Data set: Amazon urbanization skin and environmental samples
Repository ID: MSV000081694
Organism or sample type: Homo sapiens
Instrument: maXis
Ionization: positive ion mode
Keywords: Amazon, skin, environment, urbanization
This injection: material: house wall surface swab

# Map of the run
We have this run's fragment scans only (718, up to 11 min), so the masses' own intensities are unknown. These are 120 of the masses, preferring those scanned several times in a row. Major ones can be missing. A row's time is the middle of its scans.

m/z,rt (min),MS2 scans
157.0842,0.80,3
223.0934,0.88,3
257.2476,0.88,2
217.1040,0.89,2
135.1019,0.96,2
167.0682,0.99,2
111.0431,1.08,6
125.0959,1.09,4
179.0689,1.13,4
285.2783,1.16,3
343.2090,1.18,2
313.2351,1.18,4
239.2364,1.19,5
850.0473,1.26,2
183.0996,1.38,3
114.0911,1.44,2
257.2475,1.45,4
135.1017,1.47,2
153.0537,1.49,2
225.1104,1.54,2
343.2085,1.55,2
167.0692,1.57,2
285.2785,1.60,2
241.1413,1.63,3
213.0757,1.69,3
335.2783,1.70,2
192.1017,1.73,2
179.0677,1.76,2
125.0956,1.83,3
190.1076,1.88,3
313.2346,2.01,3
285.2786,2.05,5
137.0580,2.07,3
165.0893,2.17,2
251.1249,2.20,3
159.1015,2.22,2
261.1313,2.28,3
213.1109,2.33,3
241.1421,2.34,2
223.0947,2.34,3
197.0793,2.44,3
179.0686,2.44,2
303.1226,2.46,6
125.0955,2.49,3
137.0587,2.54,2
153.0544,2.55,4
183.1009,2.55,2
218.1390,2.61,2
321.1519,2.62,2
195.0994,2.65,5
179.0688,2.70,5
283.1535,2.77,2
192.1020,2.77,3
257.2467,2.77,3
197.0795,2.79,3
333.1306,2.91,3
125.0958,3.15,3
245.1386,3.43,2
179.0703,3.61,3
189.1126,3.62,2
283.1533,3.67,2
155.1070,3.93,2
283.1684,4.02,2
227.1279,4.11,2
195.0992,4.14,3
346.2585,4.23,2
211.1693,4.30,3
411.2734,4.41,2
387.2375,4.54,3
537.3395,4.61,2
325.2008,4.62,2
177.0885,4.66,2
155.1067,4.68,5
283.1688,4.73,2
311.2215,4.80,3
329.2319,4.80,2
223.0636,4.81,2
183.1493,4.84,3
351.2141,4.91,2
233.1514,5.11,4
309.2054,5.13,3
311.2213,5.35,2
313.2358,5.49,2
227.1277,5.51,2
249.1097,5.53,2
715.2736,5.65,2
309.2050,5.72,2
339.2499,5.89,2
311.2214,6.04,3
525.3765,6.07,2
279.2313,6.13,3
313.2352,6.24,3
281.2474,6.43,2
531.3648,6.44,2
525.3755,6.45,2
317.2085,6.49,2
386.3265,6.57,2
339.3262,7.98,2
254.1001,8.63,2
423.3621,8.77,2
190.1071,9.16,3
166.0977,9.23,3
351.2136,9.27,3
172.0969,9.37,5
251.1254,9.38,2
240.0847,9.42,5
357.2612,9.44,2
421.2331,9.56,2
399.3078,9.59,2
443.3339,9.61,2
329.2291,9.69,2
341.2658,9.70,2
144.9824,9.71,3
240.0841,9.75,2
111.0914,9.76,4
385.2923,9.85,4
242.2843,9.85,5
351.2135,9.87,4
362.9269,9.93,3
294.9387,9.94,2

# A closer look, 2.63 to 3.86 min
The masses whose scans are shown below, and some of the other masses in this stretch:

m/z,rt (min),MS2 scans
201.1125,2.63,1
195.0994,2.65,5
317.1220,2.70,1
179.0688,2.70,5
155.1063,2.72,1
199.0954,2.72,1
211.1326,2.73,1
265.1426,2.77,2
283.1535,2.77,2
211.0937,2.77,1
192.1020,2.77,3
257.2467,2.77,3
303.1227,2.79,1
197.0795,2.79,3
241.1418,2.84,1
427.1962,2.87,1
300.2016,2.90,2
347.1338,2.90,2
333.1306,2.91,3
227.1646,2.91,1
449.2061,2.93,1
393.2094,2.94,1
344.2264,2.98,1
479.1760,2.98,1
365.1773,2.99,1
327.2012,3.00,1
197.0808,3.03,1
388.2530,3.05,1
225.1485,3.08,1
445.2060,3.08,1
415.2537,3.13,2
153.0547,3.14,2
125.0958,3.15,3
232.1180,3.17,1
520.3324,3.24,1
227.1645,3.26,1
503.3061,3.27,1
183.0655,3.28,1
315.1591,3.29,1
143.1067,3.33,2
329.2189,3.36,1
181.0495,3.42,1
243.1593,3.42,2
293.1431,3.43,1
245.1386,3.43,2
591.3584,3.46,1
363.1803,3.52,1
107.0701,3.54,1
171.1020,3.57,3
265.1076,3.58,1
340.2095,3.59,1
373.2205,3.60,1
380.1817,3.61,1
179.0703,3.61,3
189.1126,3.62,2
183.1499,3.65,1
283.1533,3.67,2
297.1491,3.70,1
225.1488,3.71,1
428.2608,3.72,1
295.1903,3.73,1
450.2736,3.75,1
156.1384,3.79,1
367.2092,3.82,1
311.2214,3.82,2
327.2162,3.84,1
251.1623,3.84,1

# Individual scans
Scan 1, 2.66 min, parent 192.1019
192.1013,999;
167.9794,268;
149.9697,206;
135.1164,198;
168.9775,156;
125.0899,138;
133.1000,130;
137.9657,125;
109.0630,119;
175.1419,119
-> Ion formula probably C11H14NO2+. Much of the strong signal is not assigned to this ion.

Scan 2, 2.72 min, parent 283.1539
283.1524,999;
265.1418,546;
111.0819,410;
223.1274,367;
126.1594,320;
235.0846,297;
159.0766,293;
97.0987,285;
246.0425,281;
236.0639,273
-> Ion formula probably C15H23O5+. Much of the strong signal is not assigned to this ion.

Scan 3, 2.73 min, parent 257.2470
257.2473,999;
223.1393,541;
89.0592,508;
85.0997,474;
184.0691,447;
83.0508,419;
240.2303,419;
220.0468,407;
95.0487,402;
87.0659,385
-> Ion formula probably C16H33O2+. Much of the strong signal is not assigned to this ion.

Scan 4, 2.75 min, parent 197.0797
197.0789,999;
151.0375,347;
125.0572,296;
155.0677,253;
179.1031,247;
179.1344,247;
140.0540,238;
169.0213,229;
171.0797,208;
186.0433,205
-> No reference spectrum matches. Formula: undetermined. Precursor loses C2H6O to 151.0375.

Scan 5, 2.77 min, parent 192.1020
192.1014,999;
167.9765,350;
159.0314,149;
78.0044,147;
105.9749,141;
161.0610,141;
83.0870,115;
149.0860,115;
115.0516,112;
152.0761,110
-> Ion formula probably C11H14NO2+. Much of the strong signal is not assigned to this ion.

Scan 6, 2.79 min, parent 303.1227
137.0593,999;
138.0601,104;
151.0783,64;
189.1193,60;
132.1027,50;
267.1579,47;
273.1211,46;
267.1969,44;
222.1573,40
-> Ion C17H19O5+, likely [M+H]+ of C17H18O5; structure open. Estimated probability 0.87.
Peak assignments: m/z 137.0593 C8H9O2+

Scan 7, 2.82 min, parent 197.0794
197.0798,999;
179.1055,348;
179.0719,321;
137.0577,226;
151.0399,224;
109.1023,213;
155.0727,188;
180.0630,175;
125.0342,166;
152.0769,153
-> Ion formula probably C10H13O4+. A better scan would help confirm this.

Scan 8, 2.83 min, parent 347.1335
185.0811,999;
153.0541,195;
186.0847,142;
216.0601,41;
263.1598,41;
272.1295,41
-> Ion C15H23O9+, likely [M+H]+ of C15H22O9; structure open. Estimated probability 0.93. Class: Organooxygen compounds.
Peak assignments: m/z 153.0541 C8H9O3+ | m/z 185.0811 C9H13O4+

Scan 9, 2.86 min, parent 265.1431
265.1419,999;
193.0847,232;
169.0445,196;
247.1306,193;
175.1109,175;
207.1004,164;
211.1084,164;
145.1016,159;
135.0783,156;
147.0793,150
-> Ion C15H21O4+, likely [M+H]+ of C15H20O4; structure open.

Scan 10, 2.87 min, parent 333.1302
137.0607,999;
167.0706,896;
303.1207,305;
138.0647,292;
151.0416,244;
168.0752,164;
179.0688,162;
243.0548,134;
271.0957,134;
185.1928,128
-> Ion formula probably C16H22NaO6+. Another ion of the same compound would help confirm this. Estimated probability 0.72.
Peak assignments: m/z 137.0607 C8H9O2+ | m/z 167.0706 C9H11O3+ | m/z 179.0688 C8H12NaO3+ | m/z 303.1207 C15H20NaO5+

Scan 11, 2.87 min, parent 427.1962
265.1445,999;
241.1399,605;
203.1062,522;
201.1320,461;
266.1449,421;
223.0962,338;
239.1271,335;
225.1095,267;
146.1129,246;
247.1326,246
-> Ion formula probably C21H31O9+. Another ion of the same compound would help confirm this. Much of the strong signal is not assigned to this ion.

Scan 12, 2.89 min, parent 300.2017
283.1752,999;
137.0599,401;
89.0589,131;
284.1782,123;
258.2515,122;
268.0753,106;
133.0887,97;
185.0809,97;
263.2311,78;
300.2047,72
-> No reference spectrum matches. Formula: undetermined. Precursor loses NH3 to 283.1752. Fragments with one fitting formula: 89.0589 C4H9O2+.

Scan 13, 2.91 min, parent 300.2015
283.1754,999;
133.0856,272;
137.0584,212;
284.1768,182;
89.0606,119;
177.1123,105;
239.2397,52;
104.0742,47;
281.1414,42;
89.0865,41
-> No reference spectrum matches. Formula: undetermined. Precursor loses NH3 to 283.1754. Fragments with one fitting formula: 89.0606 C4H9O2+.

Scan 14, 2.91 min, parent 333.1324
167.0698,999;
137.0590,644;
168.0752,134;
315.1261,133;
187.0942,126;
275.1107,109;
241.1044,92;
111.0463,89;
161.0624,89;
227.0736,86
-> Ion formula probably C18H21O6+. Estimated probability 0.81.
Peak assignments: m/z 137.0590 C8H9O2+ | m/z 167.0698 C9H11O3+

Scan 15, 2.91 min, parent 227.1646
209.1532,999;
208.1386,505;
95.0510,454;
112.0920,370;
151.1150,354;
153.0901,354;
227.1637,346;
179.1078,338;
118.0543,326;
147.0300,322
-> Ion formula probably C13H23O3+. Much of the strong signal is not assigned to this ion.

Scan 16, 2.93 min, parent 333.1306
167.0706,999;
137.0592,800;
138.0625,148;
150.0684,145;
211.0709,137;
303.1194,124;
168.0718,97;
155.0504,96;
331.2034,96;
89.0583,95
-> Possibly a dimer of the ion at 167.0706. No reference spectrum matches. Formula: undetermined. Precursor loses CH2O to 303.1194.

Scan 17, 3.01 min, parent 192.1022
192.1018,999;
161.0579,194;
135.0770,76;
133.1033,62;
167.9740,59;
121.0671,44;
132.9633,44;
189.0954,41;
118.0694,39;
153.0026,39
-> Ion formula probably C11H14NO2+.

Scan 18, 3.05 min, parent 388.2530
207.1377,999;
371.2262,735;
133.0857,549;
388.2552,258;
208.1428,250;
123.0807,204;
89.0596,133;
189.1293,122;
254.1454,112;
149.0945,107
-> Likely Octaethylene glycol, OCCOCCOCCOCCOCCOCCOCCOCCO (C16H34O9, [M+NH4]+). Estimated probability 0.80. Class: Organooxygen compounds.
Ranked candidates for C16H34O9 [M+NH4]+: Octaethylene glycol, OCCOCCOCCOCCOCCOCCOCCOCCO: 0.80 | none of these: 0.20
Peak assignments: m/z 89.0596 C4H9O2+ from *CCOCCO | m/z 123.0807 C8H11O+ | m/z 133.0857 C6H13O3+ from *CCOCCOCCO | m/z 207.1377 C13H19O2+ | m/z 371.2262 C16H35O9+ | m/z 388.2552 precursor

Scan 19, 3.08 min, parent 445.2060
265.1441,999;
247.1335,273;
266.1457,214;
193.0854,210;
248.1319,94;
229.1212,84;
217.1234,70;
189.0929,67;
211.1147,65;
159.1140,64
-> [M+H]+ of C21H32O10; a weak lead is dihydrophaseic acid 4-O-glucoside, CC(C=CC1(O)C2(C)COC1(C)CC(OC1OC(CO)C(O)C(O)C1O)C2)=CC(=O)O or something close to it. Estimated probability 0.67.
Peak assignments: m/z 193.0854 C11H13O3+ | m/z 217.1234 C14H17O2+ | m/z 229.1212 C15H17O2+ | m/z 247.1335 C15H19O3+ | m/z 265.1441 C15H21O4+

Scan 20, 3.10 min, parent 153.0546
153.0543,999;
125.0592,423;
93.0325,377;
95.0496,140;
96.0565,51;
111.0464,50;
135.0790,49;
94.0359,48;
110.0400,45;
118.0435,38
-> Ion C8H9O3+, likely [M+H]+ of C8H8O3; structure open. Estimated probability 0.78.
Peak assignments: m/z 93.0325 C6H5O+ | m/z 95.0496 C6H7O+ | m/z 125.0592 C7H9O2+ | m/z 153.0543 precursor

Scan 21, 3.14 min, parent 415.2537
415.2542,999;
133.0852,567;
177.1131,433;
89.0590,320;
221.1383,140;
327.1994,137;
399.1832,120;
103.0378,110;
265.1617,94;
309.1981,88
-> Likely Nonaethylene glycol, OCCOCCOCCOCCOCCOCCOCCOCCOCCO (C18H38O10, [M+H]+). Estimated probability 0.80.
Ranked candidates for C18H38O10 [M+H]+: Nonaethylene glycol, OCCOCCOCCOCCOCCOCCOCCOCCOCCO: 0.80 | OCCOCCOCCOCC(COCCO)COCCOCCOCCO: 0.07 | OCCOCCOCCOCCOCCOCC(O)CCC(CO)(CO)CO: 0.05 | none of these: 0.08
Peak assignments: m/z 89.0590 C4H9O2+ from *CCOCCO | m/z 133.0852 C6H13O3+ from *CCOCCOCCO | m/z 177.1131 C8H17O4+ from *CCOCCOCCOCCO | m/z 221.1383 C10H21O5+ from *CCOCCOCCOCCOCCO | m/z 327.1994 C14H31O8+ from *OCCOCCOCCOCCOCCOCCOCCO | m/z 415.2542 precursor

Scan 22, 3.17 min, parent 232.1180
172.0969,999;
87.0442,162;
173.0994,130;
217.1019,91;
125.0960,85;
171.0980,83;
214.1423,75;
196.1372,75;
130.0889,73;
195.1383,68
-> Ion C10H18NO5+, likely [M+H]+ of C10H17NO5; structure open. Estimated probability 0.81.
Peak assignments: m/z 87.0442 C4H7O2+ | m/z 125.0960 C8H13O+ | m/z 172.0969 C8H14NO3+

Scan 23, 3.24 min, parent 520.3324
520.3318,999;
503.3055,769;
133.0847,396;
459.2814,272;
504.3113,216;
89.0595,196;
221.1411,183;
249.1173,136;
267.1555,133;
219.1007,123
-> Ion formula probably C22H50NO12+. Estimated probability 0.87.
Peak assignments: m/z 89.0595 C4H9O2+ | m/z 219.1007 C13H15O3+ | m/z 221.1411 C13H19NO2+• | m/z 459.2814 C20H43O11+ | m/z 503.3055 C22H47O12+ | m/z 520.3318 precursor

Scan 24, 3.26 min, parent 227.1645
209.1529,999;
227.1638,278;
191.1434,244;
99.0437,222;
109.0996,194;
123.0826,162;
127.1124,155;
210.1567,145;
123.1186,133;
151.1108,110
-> Ion formula C13H23O3+; adduct and structure open. Estimated probability 0.98.
Peak assignments: m/z 99.0437 C5H7O2+ | m/z 127.1124 C8H15O+ | m/z 151.1108 C10H15O+ | m/z 191.1434 C13H19O+ | m/z 209.1529 C13H21O2+ | m/z 227.1638 precursor

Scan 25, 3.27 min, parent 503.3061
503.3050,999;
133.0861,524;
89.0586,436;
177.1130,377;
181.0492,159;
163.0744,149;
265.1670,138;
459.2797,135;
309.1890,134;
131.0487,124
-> Likely undecaethylene glycol, OCCOCCOCCOCCOCCOCCOCCOCCOCCOCCOCCO (C22H46O12, [M+H]+). Estimated probability 0.75. Class: Organooxygen compounds.
Ranked candidates for C22H46O12 [M+H]+: undecaethylene glycol, OCCOCCOCCOCCOCCOCCOCCOCCOCCOCCOCCO: 0.75 | none of these: 0.25
Peak assignments: m/z 89.0586 C4H9O2+ from *CCOCCO | m/z 131.0487 C9H7O+ | m/z 133.0861 C6H13O3+ from *CCOCCOCCO | m/z 163.0744 C10H11O2+ | m/z 177.1130 C8H17O4+ from *CCOCCOCCOCCO | m/z 181.0492 C9H9O4+ | m/z 309.1890 C14H29O7+ from *CCOCCOCCOCCOCCOCCOCCO | m/z 459.2797 C20H43O11+ | m/z 503.3050 precursor

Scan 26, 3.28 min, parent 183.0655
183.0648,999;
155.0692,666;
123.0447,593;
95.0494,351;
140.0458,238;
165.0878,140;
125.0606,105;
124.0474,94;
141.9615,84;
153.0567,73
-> Tentatively Syringaldehyde, COc1cc(C=O)cc(OC)c1O (C9H10O4, [M+H]+). Estimated probability 0.67.
Ranked candidates for C9H10O4 [M+H]+: Syringaldehyde, COc1cc(C=O)cc(OC)c1O: 0.67 | none of these: 0.33
Peak assignments: m/z 95.0494 C6H7O+ | m/z 123.0447 C7H7O2+ | m/z 125.0606 C7H9O2+ | m/z 140.0458 C7H8O3+• | m/z 155.0692 C8H11O3+ | m/z 183.0648 precursor

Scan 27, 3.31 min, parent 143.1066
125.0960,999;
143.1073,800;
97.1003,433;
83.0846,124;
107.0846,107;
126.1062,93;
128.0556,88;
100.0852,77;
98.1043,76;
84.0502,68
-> Ion C8H15O2+, likely [M+H]+ of C8H14O2; structure open. A better scan would help confirm this. Estimated probability 0.92.
Ranked candidates for C8H14O2 [M+H]+: gamma-Octanolactone, CCCCC1CCC(=O)O1: 0.09 | 3,6-Octanedione, CCC(=O)CCC(=O)CC: 0.04 | 6-methylheptane-2,5-dione, CC(=O)CCC(=O)C(C)C: 0.03 | 3-methylheptane-2,6-dione, CC(=O)CCC(C)C(C)=O: 0.03 | 2,5-Octanedione, CCCC(=O)CCC(C)=O: 0.03 | none of these: 0.78
Peak assignments: m/z 83.0846 C6H11+ | m/z 97.1003 C7H13+ | m/z 107.0846 C8H11+ | m/z 125.0960 C8H13O+ | m/z 143.1073 precursor

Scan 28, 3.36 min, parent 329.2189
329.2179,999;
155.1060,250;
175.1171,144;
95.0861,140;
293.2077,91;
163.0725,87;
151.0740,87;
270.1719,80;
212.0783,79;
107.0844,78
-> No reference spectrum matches. Formula: undetermined. Fragments with one fitting formula: 95.0861 C7H11+.

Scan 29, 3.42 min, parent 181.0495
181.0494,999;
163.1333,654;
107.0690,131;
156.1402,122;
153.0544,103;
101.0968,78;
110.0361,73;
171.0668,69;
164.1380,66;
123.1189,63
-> Ion formula probably C9H9O4+.

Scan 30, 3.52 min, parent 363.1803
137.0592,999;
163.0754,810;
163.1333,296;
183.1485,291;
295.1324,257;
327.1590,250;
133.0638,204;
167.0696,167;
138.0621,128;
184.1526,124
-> Likely Secoisolariciresinol, COc1cc(CC(CO)C(CO)Cc2ccc(O)c(OC)c2)ccc1O (C20H26O6, [M+H]+). Estimated probability 0.77.
Ranked candidates for C20H26O6 [M+H]+: Secoisolariciresinol, COc1cc(CC(CO)C(CO)Cc2ccc(O)c(OC)c2)ccc1O: 0.77 | COc1cc(CCC(O)CC(O)CCc2ccc(O)c(O)c2)ccc1O: 0.05 | Tetrahydrodehydrodiconiferyl alcohol, COc1cc(CC(CO)c2cc(CCCO)cc(OC)c2O)ccc1O: 0.05 | none of these: 0.13
Peak assignments: m/z 133.0638 C9H9O+ | m/z 137.0592 C8H9O2+ from *Cc1ccc(O)c(OC)c1 | m/z 163.0754 C10H11O2+ | m/z 163.1333 C8H19O3+ | m/z 167.0696 C9H11O3+ | m/z 295.1324 C19H19O3+ | m/z 327.1590 C20H23O4+

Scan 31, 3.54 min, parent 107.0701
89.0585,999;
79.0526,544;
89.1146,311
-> Ion C4H11O3+, likely [M+H]+ of C4H10O3; structure open. Estimated probability 0.92.
Peak assignments: m/z 89.0585 C4H9O2+

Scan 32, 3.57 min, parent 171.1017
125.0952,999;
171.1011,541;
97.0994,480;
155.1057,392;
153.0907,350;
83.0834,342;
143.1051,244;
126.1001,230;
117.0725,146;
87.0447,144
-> Ion formula C9H15O3+; adduct and structure open.

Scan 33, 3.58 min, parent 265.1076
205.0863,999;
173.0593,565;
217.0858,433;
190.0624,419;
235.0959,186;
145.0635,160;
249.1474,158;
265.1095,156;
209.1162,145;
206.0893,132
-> Ion formula C14H17O5+; adduct and structure open. Estimated probability 1.00.
Ranked candidates for C14H16O5 [M+H]+: COC(=O)C=CC=Cc1cc(OC)c(O)c(OC)c1: 0.13 | none of these: 0.87
Peak assignments: m/z 173.0593 C11H9O2+ | m/z 190.0624 C11H10O3+• | m/z 205.0863 C12H13O3+ | m/z 209.1162 C12H17O3+ | m/z 217.0858 C13H13O3+ | m/z 235.0959 C13H15O4+ | m/z 265.1095 precursor

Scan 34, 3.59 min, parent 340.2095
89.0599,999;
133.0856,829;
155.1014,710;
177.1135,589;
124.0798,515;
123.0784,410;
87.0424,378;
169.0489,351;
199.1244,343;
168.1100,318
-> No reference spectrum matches. Formula: undetermined. Fragments with one fitting formula: 89.0599 C4H9O2+.

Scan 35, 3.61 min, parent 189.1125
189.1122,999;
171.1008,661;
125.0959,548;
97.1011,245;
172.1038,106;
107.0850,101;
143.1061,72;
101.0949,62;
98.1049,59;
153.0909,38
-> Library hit: Azelaic acid; C9H16O4; [M+H]+; C(=O)(O)CCCCCCCC(=O)O.
Peak assignments: m/z 97.1011 C7H13+ | m/z 101.0949 C6H13O+ | m/z 107.0850 C8H11+ | m/z 125.0959 C8H13O+ | m/z 143.1061 C8H15O2+ | m/z 153.0909 C9H13O2+ | m/z 171.1008 C9H15O3+ | m/z 189.1122 precursor

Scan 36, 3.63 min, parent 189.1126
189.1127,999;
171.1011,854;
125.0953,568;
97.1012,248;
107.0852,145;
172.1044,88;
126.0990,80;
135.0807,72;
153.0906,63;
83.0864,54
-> Level 2: Azelaic acid | C9H16O4 | [M+H]+ | O=C(O)CCCCCCCC(=O)O. Compound class: Lipids and lipid-like molecules > Fatty Acyls.
Peak assignments: m/z 83.0864 C6H11+ | m/z 97.1012 C7H13+ | m/z 107.0852 C8H11+ | m/z 125.0953 C8H13O+ | m/z 135.0807 C9H11O+ | m/z 153.0906 C9H13O2+ | m/z 171.1011 C9H15O3+ | m/z 189.1127 precursor

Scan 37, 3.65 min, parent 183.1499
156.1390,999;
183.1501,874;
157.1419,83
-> Ion C10H19N2O+, likely [M+H]+ of C10H18N2O; structure open. Estimated probability 0.96.
Peak assignments: m/z 156.1390 C9H18NO+ | m/z 183.1501 precursor

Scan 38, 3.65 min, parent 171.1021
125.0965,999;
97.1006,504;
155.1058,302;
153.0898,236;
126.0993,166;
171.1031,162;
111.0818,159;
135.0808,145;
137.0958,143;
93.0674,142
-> Ion formula C9H15O3+; adduct and structure open. Estimated probability 1.00.
Peak assignments: m/z 97.1006 C7H13+ | m/z 125.0965 C8H13O+ | m/z 135.0808 C9H11O+ | m/z 171.1031 precursor

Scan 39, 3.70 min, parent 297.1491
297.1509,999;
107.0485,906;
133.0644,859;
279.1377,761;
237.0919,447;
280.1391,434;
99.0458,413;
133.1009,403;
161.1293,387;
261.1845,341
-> Ion C19H21O3+, likely [M+H]+ of C19H20O3; structure open.

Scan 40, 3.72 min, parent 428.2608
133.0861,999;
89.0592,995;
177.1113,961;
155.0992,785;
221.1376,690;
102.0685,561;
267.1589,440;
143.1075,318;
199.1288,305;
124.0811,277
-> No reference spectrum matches. Formula: undetermined. Fragments with one fitting formula: 143.1075 C8H15O2+, 89.0592 C4H9O2+.

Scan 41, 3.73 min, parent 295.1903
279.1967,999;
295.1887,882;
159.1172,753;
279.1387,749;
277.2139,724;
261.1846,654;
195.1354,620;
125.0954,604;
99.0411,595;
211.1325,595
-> Ion formula C17H27O4+; adduct and structure open.

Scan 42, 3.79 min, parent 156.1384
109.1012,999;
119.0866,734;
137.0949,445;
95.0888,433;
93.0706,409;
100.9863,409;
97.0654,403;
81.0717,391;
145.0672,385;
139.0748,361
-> Ion formula C9H18NO+; adduct and structure open. Much of the strong signal is not assigned to this ion.

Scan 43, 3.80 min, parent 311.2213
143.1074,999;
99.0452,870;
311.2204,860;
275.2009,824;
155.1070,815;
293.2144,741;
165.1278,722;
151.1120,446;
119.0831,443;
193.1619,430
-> Ion C18H31O4+, likely [M+H]+ of C18H30O4; structure open.

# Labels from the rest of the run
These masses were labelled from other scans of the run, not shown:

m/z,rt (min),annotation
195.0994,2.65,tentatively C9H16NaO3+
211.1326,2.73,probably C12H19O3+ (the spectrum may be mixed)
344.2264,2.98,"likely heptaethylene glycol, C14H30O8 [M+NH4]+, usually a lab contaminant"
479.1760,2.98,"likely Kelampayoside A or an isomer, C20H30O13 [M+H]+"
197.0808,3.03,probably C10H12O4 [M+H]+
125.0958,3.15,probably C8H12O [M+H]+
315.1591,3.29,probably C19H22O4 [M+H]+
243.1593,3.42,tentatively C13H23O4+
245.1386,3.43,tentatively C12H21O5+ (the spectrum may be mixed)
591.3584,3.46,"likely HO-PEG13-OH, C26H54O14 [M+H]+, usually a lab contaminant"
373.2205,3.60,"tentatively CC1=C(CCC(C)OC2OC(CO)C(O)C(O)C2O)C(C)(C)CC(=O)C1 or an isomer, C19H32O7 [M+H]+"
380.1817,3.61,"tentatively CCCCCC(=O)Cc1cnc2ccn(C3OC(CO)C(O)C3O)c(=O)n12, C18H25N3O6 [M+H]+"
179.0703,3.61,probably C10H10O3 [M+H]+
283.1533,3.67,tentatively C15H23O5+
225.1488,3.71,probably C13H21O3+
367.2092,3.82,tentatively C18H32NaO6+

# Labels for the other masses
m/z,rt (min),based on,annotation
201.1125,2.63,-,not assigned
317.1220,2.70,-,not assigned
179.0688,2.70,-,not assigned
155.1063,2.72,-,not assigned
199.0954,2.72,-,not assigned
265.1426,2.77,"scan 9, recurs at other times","probably C15H20O4 [M+H]+ (perhaps background, or a peak's tail)"
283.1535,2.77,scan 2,tentatively C15H23O5+ (the spectrum may be mixed)
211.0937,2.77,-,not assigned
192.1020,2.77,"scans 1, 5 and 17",tentatively C11H14NO2+ (the spectrum may be mixed)
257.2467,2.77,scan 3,tentatively C16H33O2+ (the spectrum may be mixed)
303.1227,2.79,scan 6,probably C17H18O5 [M+H]+
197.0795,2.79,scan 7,tentatively C10H13O4+
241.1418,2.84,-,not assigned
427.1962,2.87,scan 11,tentatively C21H31O9+ (the spectrum may be mixed)
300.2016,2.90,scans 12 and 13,not assigned
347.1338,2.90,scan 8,probably C15H22O9 [M+H]+
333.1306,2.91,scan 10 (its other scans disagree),tentatively C16H22NaO6+
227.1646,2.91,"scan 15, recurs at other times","tentatively C13H23O3+ (the spectrum may be mixed) (perhaps background, or a peak's tail)"
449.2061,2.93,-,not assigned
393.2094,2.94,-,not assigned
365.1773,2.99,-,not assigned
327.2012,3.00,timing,"probably [M+H]+ of the molecule that gives 344.2264 (likely heptaethylene glycol), usually a lab contaminant"
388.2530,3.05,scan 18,"likely Octaethylene glycol, C16H34O9 [M+NH4]+, usually a lab contaminant"
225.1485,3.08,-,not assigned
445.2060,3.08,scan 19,"tentatively dihydrophaseic acid 4-O-glucoside or an isomer, C21H32O10 [M+H]+"
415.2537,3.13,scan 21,"likely Nonaethylene glycol, C18H38O10 [M+H]+, usually a lab contaminant"
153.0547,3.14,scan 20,probably C8H8O3 [M+H]+
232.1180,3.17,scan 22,probably C10H17NO5 [M+H]+
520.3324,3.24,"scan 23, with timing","probably [M+NH4]+ of the molecule that gives 503.3061 (likely undecaethylene glycol), usually a lab contaminant"
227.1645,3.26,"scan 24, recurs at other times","C13H23O3+ (perhaps background, or a peak's tail)"
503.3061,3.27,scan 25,"likely undecaethylene glycol, C22H46O12 [M+H]+, usually a lab contaminant"
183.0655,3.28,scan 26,"tentatively Syringaldehyde, C9H10O4 [M+H]+"
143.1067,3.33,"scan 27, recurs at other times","probably C8H14O2 [M+H]+ (perhaps background, or a peak's tail)"
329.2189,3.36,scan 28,not assigned
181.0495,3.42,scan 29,tentatively C9H9O4+
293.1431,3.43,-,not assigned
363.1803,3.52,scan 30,"likely Secoisolariciresinol, C20H26O6 [M+H]+"
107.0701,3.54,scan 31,probably C4H10O3 [M+H]+
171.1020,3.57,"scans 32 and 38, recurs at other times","probably C9H15O3+ (perhaps background, or a peak's tail)"
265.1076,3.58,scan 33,C14H17O5+
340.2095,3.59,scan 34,not assigned
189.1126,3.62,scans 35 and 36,"putatively Azelaic acid, C9H16O4 [M+H]+"
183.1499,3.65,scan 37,probably C10H18N2O [M+H]+
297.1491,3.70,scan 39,probably C19H20O3 [M+H]+
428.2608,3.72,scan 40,not assigned
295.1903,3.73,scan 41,probably C17H27O4+
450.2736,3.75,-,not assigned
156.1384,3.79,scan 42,probably C9H18NO+ (the spectrum may be mixed)
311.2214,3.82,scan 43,probably C18H30O4 [M+H]+
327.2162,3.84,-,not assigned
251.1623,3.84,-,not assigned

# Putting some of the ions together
- At 2.98 min, 2 masses probably come from one molecule, likely heptaethylene glycol (C14H30O8), usually a lab contaminant: 344.2264 [M+NH4]+ and 327.2012 [M+H]+.
- At 3.27 min, 2 masses probably come from one molecule, likely undecaethylene glycol (C22H46O12), usually a lab contaminant: 503.3061 [M+H]+ and 520.3324 [M+NH4]+.